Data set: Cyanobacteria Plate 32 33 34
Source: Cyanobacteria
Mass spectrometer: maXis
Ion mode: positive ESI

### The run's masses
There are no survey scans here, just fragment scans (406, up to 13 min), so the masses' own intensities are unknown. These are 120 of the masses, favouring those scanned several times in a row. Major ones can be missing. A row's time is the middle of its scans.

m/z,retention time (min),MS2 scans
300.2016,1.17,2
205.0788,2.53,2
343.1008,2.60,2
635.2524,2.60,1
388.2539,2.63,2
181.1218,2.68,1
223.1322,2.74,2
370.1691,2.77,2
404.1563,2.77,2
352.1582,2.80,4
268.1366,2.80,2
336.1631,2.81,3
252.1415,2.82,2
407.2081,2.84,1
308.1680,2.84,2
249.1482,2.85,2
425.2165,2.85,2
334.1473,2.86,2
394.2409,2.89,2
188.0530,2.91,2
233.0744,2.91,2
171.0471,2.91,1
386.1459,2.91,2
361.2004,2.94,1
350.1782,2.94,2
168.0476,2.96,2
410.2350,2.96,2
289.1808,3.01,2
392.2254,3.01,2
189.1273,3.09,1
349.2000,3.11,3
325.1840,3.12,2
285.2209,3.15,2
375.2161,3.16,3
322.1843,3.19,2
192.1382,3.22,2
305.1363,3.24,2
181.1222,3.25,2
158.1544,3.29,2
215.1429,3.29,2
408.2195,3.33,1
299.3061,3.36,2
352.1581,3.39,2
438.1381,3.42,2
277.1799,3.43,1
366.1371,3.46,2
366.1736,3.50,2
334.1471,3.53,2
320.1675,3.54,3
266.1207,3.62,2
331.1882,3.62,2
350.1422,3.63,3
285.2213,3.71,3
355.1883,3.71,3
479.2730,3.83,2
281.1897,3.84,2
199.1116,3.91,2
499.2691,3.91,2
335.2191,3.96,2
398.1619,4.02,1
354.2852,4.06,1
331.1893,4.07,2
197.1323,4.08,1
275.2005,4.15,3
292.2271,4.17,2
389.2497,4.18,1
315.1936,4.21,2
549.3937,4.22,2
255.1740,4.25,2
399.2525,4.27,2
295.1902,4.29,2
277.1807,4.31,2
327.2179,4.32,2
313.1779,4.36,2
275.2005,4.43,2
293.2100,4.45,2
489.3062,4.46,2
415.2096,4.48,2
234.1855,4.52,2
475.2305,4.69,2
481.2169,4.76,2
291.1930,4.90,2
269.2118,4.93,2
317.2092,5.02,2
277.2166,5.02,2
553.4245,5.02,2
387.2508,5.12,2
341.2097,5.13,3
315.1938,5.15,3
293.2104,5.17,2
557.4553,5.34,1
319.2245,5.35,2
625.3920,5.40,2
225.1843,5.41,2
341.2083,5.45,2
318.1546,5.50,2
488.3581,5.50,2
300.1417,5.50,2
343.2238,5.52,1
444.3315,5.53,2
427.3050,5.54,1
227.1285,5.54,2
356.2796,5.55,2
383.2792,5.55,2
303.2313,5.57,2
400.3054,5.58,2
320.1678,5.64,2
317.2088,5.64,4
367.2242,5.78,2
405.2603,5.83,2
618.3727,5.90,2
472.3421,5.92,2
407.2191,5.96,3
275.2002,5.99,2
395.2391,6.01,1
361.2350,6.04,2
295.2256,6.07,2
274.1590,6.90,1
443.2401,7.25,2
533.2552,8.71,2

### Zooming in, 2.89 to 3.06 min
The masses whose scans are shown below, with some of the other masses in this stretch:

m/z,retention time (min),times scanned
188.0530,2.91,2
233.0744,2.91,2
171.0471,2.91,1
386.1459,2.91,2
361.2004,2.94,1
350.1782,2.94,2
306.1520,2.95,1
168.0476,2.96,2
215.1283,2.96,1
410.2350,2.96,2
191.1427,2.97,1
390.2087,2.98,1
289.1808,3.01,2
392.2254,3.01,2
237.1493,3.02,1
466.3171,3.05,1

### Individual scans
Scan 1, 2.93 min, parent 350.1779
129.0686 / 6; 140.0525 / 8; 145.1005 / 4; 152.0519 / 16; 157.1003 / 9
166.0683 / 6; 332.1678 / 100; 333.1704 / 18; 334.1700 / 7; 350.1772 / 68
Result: Ion C19H28NO3S+, likely [M+H]+ of C19H27NO3S; structure open. (p = 0.71).
Peaks:
- 140.0525 C7H10NS+
- 152.0519 C8H10NS+ loss of C11H18O3
- 157.1003 C12H13+ loss of C7H15NO3S
- 166.0683 C9H12NS+ loss of C10H16O3
- 332.1678 C19H26NO2S+ loss of H2O
- 350.1772 C19H28NO3S+ precursor

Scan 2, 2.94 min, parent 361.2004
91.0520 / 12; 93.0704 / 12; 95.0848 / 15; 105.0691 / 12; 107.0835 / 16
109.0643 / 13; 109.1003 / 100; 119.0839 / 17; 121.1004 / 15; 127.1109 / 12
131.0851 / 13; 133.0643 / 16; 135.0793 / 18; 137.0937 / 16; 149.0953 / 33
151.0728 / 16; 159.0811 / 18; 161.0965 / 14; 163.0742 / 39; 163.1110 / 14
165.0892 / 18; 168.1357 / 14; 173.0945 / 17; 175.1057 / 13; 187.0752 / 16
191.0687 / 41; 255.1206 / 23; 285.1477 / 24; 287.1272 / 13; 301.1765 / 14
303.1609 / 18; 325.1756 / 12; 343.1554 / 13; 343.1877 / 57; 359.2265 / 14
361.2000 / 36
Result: Ion C21H29O5+, likely [M+H]+ of C21H28O5; structure open. (p = 0.71).
Peaks:
- 93.0704 C7H9+
- 95.0848 C7H11+
- 105.0691 C8H9+
- 109.0643 C7H9O+
- 109.1003 C8H13+
- 121.1004 C9H13+
- 127.1109 C8H15O+
- 131.0851 C10H11+
- 133.0643 C9H9O+
- 135.0793 C9H11O+
- 149.0953 C10H13O+
- 159.0811 C11H11O+
- 161.0965 C11H13O+
- 163.0742 C10H11O2+ loss of C11H18O3
- 163.1110 C11H15O+ loss of C10H14O4
- 187.0752 C12H11O2+ loss of C9H18O3
- 285.1477 C18H21O3+ loss of C3H8O2
- 287.1272 C17H19O4+ loss of C4H10O
- 303.1609 C18H23O4+ loss of C3H6O
- 361.2000 C21H29O5+ precursor
Ranked candidates for C21H28O5 [M+H]+:
- 14% Cinerin ii, CC=CCC1=C(C)C(OC(=O)C2C(C=C(C)C(=O)OC)C2(C)C)CC1=O
- 5% CC1=C2CC3(C)OC2(CC1=O)C1(C)OC1CC(=O)C(C(C)(C)C)CC3=O
- 81% other

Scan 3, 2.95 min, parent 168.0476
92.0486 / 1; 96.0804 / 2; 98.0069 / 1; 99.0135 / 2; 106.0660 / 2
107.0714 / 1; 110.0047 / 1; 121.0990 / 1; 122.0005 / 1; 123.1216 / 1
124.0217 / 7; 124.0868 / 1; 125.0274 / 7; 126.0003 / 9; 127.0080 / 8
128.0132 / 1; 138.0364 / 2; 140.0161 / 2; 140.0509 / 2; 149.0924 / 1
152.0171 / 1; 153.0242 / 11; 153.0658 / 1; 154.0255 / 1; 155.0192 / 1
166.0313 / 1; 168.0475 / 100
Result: The ion is C8H10NOS+. (p = 1.00).
Peaks:
- 92.0486 C6H6N+ loss of C2H4OS
- 96.0804 C6H10N+ loss of C2OS
- 98.0069 C4H4NS+ loss of C4H6O
- 106.0660 C7H8N+ loss of CH2OS
- 124.0217 C6H6NS+ loss of C2H4O
- 126.0003 C5H4NOS+ loss of C3H6
- 127.0080 C5H5NOS+•
- 138.0364 C7H8NS+ loss of CH2O
- 140.0161 C6H6NOS+ loss of C2H4
- 152.0171 C7H6NOS+ loss of CH4
- 153.0242 C7H7NOS+•
- 168.0475 C8H10NOS+ precursor

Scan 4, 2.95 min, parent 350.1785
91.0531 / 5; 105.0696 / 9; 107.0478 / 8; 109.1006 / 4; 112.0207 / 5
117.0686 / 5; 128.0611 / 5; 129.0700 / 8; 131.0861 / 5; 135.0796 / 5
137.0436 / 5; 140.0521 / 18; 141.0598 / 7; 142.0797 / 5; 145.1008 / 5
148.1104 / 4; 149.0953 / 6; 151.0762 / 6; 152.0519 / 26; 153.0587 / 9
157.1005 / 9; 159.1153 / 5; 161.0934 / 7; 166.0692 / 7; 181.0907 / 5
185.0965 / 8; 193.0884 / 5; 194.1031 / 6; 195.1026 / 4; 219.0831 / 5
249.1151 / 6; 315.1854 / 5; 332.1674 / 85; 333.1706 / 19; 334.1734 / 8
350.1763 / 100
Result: Ion C19H28NO3S+, likely [M+H]+ of C19H27NO3S; structure open. (p = 0.71).
Peaks:
- 91.0531 C7H7+
- 105.0696 C8H9+
- 109.1006 C8H13+
- 112.0207 C5H6NS+
- 129.0700 C10H9+
- 131.0861 C10H11+
- 135.0796 C9H11O+
- 140.0521 C7H10NS+
- 149.0953 C10H13O+
- 151.0762 C9H11O2+ loss of C10H17NOS
- 152.0519 C8H10NS+ loss of C11H18O3
- 153.0587 C5H13O3S+ loss of C14H15N
- 157.1005 C12H13+ loss of C7H15NO3S
- 166.0692 C9H12NS+ loss of C10H16O3
- 185.0965 C13H13O+ loss of C6H15NO2S
- 193.0884 C8H17O3S+ loss of C11H11N
- 195.1026 C11H15O3+ loss of C8H13NS
- 219.0831 C13H15OS+ loss of C6H13NO2
- 332.1674 C19H26NO2S+ loss of H2O
- 350.1763 C19H28NO3S+ precursor

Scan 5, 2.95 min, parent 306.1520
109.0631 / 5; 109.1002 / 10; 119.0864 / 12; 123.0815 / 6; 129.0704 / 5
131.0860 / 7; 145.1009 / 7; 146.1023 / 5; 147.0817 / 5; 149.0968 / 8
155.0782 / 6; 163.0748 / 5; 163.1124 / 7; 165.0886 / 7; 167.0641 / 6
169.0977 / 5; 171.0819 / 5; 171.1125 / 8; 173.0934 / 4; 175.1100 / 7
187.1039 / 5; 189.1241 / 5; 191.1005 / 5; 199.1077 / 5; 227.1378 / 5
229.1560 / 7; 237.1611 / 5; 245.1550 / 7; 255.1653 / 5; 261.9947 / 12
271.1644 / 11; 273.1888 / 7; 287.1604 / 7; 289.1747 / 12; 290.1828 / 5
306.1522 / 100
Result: Ion formula probably C17H24NO2S+. This scan alone may not settle the call.

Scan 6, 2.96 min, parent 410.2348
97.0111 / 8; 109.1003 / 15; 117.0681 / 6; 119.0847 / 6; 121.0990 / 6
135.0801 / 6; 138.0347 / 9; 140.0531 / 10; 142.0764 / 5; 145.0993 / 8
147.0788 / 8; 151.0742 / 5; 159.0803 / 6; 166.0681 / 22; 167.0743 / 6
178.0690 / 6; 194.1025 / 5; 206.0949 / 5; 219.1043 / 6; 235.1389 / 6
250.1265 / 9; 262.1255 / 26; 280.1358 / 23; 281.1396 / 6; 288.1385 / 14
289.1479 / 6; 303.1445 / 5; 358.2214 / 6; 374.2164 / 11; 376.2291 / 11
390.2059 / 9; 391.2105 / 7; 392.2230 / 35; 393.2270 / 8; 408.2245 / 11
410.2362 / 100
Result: Ion formula probably C22H36NO4S+. This scan alone may not settle the call. (p = 0.65).
Peaks:
- 97.0111 C5H5S+
- 109.1003 C8H13+
- 119.0847 C9H11+
- 135.0801 C9H11O+
- 140.0531 C7H10NS+
- 151.0742 C9H11O2+
- 159.0803 C11H11O+
- 166.0681 C9H12NS+
- 178.0690 C10H12NS+
- 206.0949 C12H14O3+•
- 219.1043 C10H19O3S+ loss of C12H17NO
- 235.1389 C14H21NS+•
- 250.1265 C14H20NOS+ loss of C8H16O3
- 262.1255 C15H20NOS+ loss of C7H16O3
- 280.1358 C15H22NO2S+ loss of C7H14O2
- 289.1479 C14H25O4S+ loss of C8H11N
- 374.2164 C22H32NO2S+ loss of 2 H2O
- 392.2230 C22H34NO3S+ loss of H2O
- 410.2362 C22H36NO4S+ precursor

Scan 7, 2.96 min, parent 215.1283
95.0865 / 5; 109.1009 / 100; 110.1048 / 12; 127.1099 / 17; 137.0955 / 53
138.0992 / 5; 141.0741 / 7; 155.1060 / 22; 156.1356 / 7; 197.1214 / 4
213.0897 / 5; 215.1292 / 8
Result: Ion formula probably C11H19O4+. This ion alone may not settle the call. (p = 0.78).
Peaks:
- 95.0865 C7H11+ loss of C4H8O4
- 109.1009 C8H13+ loss of C3H6O4
- 137.0955 C9H13O+ loss of C2H6O3
- 155.1060 C9H15O2+ loss of C2H4O2
- 215.1292 C11H19O4+ precursor

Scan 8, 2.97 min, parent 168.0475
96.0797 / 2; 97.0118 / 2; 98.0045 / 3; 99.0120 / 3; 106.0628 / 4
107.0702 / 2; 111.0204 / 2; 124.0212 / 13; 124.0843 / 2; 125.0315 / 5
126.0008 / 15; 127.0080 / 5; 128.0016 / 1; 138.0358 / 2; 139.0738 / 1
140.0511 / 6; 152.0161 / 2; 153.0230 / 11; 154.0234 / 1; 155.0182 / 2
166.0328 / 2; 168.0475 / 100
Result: Ion formula probably C8H10NOS+. The call may need more than this one scan.

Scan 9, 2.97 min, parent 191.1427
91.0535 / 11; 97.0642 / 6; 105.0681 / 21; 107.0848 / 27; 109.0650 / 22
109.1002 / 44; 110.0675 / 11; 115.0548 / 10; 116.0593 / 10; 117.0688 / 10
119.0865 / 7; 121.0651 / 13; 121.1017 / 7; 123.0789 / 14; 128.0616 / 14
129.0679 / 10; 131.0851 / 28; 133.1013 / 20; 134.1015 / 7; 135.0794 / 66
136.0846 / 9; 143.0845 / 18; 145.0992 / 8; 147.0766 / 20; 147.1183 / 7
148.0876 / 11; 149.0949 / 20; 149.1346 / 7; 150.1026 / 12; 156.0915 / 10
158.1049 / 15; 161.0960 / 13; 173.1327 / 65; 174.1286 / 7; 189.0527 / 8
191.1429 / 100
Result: The ion is C13H19O+. (p = 1.00).
Peaks:
- 91.0535 C7H7+ loss of C6H12O
- 97.0642 C6H9O+ loss of C7H10
- 107.0848 C8H11+ loss of C5H8O
- 109.0650 C7H9O+ loss of C6H10
- 109.1002 C8H13+ loss of C5H6O
- 117.0688 C9H9+ loss of C4H10O
- 119.0865 C9H11+ loss of C4H8O
- 121.0651 C8H9O+ loss of C5H10
- 121.1017 C9H13+ loss of C4H6O
- 131.0851 C10H11+ loss of C3H8O
- 135.0794 C9H11O+ loss of C4H8
- 143.0845 C11H11+
- 148.0876 C10H12O+•
- 149.0949 C10H13O+ loss of C3H6
- 161.0960 C11H13O+ loss of C2H6
- 173.1327 C13H17+ loss of H2O
- 191.1429 C13H19O+ precursor

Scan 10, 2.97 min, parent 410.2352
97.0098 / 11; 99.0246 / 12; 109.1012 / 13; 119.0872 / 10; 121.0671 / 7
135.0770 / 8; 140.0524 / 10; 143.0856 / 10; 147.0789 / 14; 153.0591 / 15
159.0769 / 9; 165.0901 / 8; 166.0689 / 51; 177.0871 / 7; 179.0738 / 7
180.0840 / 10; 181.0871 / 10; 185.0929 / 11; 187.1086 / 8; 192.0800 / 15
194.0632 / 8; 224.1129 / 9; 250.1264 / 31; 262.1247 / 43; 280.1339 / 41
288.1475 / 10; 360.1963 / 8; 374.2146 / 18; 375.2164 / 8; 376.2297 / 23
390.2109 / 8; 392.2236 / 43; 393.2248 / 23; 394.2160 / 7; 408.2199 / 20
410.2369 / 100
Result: Ion formula probably C22H36NO4S+. This scan alone may not settle the call. (p = 0.67).
Peaks:
- 97.0098 C5H5S+
- 109.1012 C8H13+
- 121.0671 C5H13OS+
- 140.0524 C7H10NS+
- 143.0856 C11H11+
- 165.0901 C10H13O2+
- 166.0689 C9H12NS+
- 179.0738 C7H15O3S+
- 180.0840 C10H14NS+
- 181.0871 C10H13O3+
- 192.0800 C14H10N+
- 194.0632 C10H12NOS+
- 250.1264 C14H20NOS+ loss of C8H16O3
- 262.1247 C15H20NOS+ loss of C7H16O3
- 374.2146 C22H32NO2S+ loss of 2 H2O
- 392.2236 C22H34NO3S+ loss of H2O
- 394.2160 C22H34O4S+•
- 410.2369 C22H36NO4S+ precursor

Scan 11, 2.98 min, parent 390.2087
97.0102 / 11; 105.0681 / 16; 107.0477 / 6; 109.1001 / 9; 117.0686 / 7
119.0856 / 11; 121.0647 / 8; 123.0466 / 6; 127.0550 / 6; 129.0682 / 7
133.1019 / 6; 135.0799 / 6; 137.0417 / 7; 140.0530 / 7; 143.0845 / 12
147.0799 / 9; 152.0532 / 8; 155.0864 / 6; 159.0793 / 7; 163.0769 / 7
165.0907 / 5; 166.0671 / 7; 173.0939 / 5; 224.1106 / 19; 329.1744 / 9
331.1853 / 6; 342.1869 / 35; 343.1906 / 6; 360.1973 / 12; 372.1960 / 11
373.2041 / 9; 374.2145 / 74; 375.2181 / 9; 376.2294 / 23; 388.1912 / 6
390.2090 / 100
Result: Mass differences fit H2O to 372.1960, CH2O to 360.1973. Small ions: 155.0864 C12H11+, 127.0550 C10H7+, 119.0856 C9H11+.

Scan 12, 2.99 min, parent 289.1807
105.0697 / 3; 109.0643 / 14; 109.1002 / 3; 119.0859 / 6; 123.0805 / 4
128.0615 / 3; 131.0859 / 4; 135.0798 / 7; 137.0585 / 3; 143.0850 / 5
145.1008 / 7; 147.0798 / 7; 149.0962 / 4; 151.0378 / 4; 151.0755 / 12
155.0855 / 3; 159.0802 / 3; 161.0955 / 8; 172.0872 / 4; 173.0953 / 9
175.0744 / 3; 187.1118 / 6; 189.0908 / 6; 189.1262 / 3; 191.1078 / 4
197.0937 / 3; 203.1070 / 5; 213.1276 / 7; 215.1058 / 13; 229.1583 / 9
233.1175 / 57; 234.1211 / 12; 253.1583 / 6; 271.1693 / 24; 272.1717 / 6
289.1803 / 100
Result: The ion is C18H25O3+. (p = 1.00).
Peaks:
- 105.0697 C8H9+ loss of C10H16O3
- 109.0643 C7H9O+ loss of C11H16O2
- 109.1002 C8H13+ loss of C10H12O3
- 119.0859 C9H11+ loss of C9H14O3
- 123.0805 C8H11O+ loss of C10H14O2
- 131.0859 C10H11+ loss of C8H14O3
- 135.0798 C9H11O+ loss of C9H14O2
- 137.0585 C8H9O2+ loss of C10H16O
- 143.0850 C11H11+ loss of C7H14O3
- 147.0798 C10H11O+ loss of C8H14O2
- 149.0962 C10H13O+ loss of C8H12O2
- 151.0378 C8H7O3+ loss of C10H18
- 151.0755 C9H11O2+ loss of C9H14O
- 155.0855 C12H11+ loss of C6H14O3
- 159.0802 C11H11O+ loss of C7H14O2
- 161.0955 C11H13O+ loss of C7H12O2
- 173.0953 C12H13O+ loss of C6H12O2
- 175.0744 C11H11O2+ loss of C7H14O
- 187.1118 C13H15O+ loss of C5H10O2
- 189.0908 C12H13O2+ loss of C6H12O
- 189.1262 C13H17O+ loss of C5H8O2
- 191.1078 C12H15O2+ loss of C6H10O
- 203.1070 C13H15O2+ loss of C5H10O
- 213.1276 C15H17O+ loss of C3H8O2
- 215.1058 C14H15O2+ loss of C4H10O
- 229.1583 C16H21O+ loss of C2H4O2
- 233.1175 C14H17O3+ loss of C4H8
- 253.1583 C18H21O+ loss of 2 H2O
- 271.1693 C18H23O2+ loss of H2O
- 289.1803 C18H25O3+ precursor

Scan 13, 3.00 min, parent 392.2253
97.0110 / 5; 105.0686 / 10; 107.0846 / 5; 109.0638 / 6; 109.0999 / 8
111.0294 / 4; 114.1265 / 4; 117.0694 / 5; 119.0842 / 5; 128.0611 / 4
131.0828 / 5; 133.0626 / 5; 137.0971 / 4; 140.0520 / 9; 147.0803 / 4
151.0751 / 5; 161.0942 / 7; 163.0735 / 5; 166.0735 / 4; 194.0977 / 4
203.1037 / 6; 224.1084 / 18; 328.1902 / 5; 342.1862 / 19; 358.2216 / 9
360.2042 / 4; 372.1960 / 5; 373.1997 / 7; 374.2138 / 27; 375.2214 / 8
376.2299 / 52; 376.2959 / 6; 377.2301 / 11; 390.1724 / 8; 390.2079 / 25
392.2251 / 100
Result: Ion formula probably C22H34NO3S+.

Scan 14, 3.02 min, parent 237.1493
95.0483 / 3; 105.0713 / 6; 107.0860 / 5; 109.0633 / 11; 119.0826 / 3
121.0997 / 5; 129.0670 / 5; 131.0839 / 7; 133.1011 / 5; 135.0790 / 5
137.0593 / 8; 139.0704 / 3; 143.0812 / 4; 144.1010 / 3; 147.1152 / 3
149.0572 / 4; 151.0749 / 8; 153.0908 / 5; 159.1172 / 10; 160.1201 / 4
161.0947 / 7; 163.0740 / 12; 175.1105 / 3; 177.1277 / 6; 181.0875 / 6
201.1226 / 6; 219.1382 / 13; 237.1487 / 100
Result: The ion is C14H21O3+. This scan alone may not settle the call.

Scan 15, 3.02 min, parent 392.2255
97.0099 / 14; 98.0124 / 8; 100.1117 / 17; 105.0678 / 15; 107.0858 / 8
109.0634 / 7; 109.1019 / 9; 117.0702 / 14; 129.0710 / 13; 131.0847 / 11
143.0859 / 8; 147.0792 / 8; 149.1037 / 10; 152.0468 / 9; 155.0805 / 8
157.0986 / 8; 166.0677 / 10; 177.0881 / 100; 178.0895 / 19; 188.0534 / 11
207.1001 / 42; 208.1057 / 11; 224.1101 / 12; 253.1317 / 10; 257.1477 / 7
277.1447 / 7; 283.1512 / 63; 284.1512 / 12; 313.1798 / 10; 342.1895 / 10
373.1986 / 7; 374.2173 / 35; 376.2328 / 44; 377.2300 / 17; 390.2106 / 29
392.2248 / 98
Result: Ion formula probably C22H34NO3S+. This scan alone may not settle the call.

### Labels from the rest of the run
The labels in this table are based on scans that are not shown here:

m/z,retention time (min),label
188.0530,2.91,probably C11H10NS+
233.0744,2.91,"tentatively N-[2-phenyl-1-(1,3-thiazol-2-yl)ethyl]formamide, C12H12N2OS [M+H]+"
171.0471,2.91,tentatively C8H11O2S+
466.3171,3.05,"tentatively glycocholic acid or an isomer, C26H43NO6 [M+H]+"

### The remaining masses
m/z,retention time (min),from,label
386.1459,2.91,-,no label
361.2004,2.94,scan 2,probably C21H28O5 [M+H]+
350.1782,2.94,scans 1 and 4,probably C19H27NO3S [M+H]+
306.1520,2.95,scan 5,tentatively C17H24NO2S+
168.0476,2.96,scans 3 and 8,C8H10NOS+
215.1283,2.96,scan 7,tentatively C11H19O4+
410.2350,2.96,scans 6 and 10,tentatively C22H36NO4S+
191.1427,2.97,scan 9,C13H19O+
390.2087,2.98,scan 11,no label
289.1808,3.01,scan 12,C18H25O3+
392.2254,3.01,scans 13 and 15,tentatively C22H34NO3S+
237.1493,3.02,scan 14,probably C14H21O3+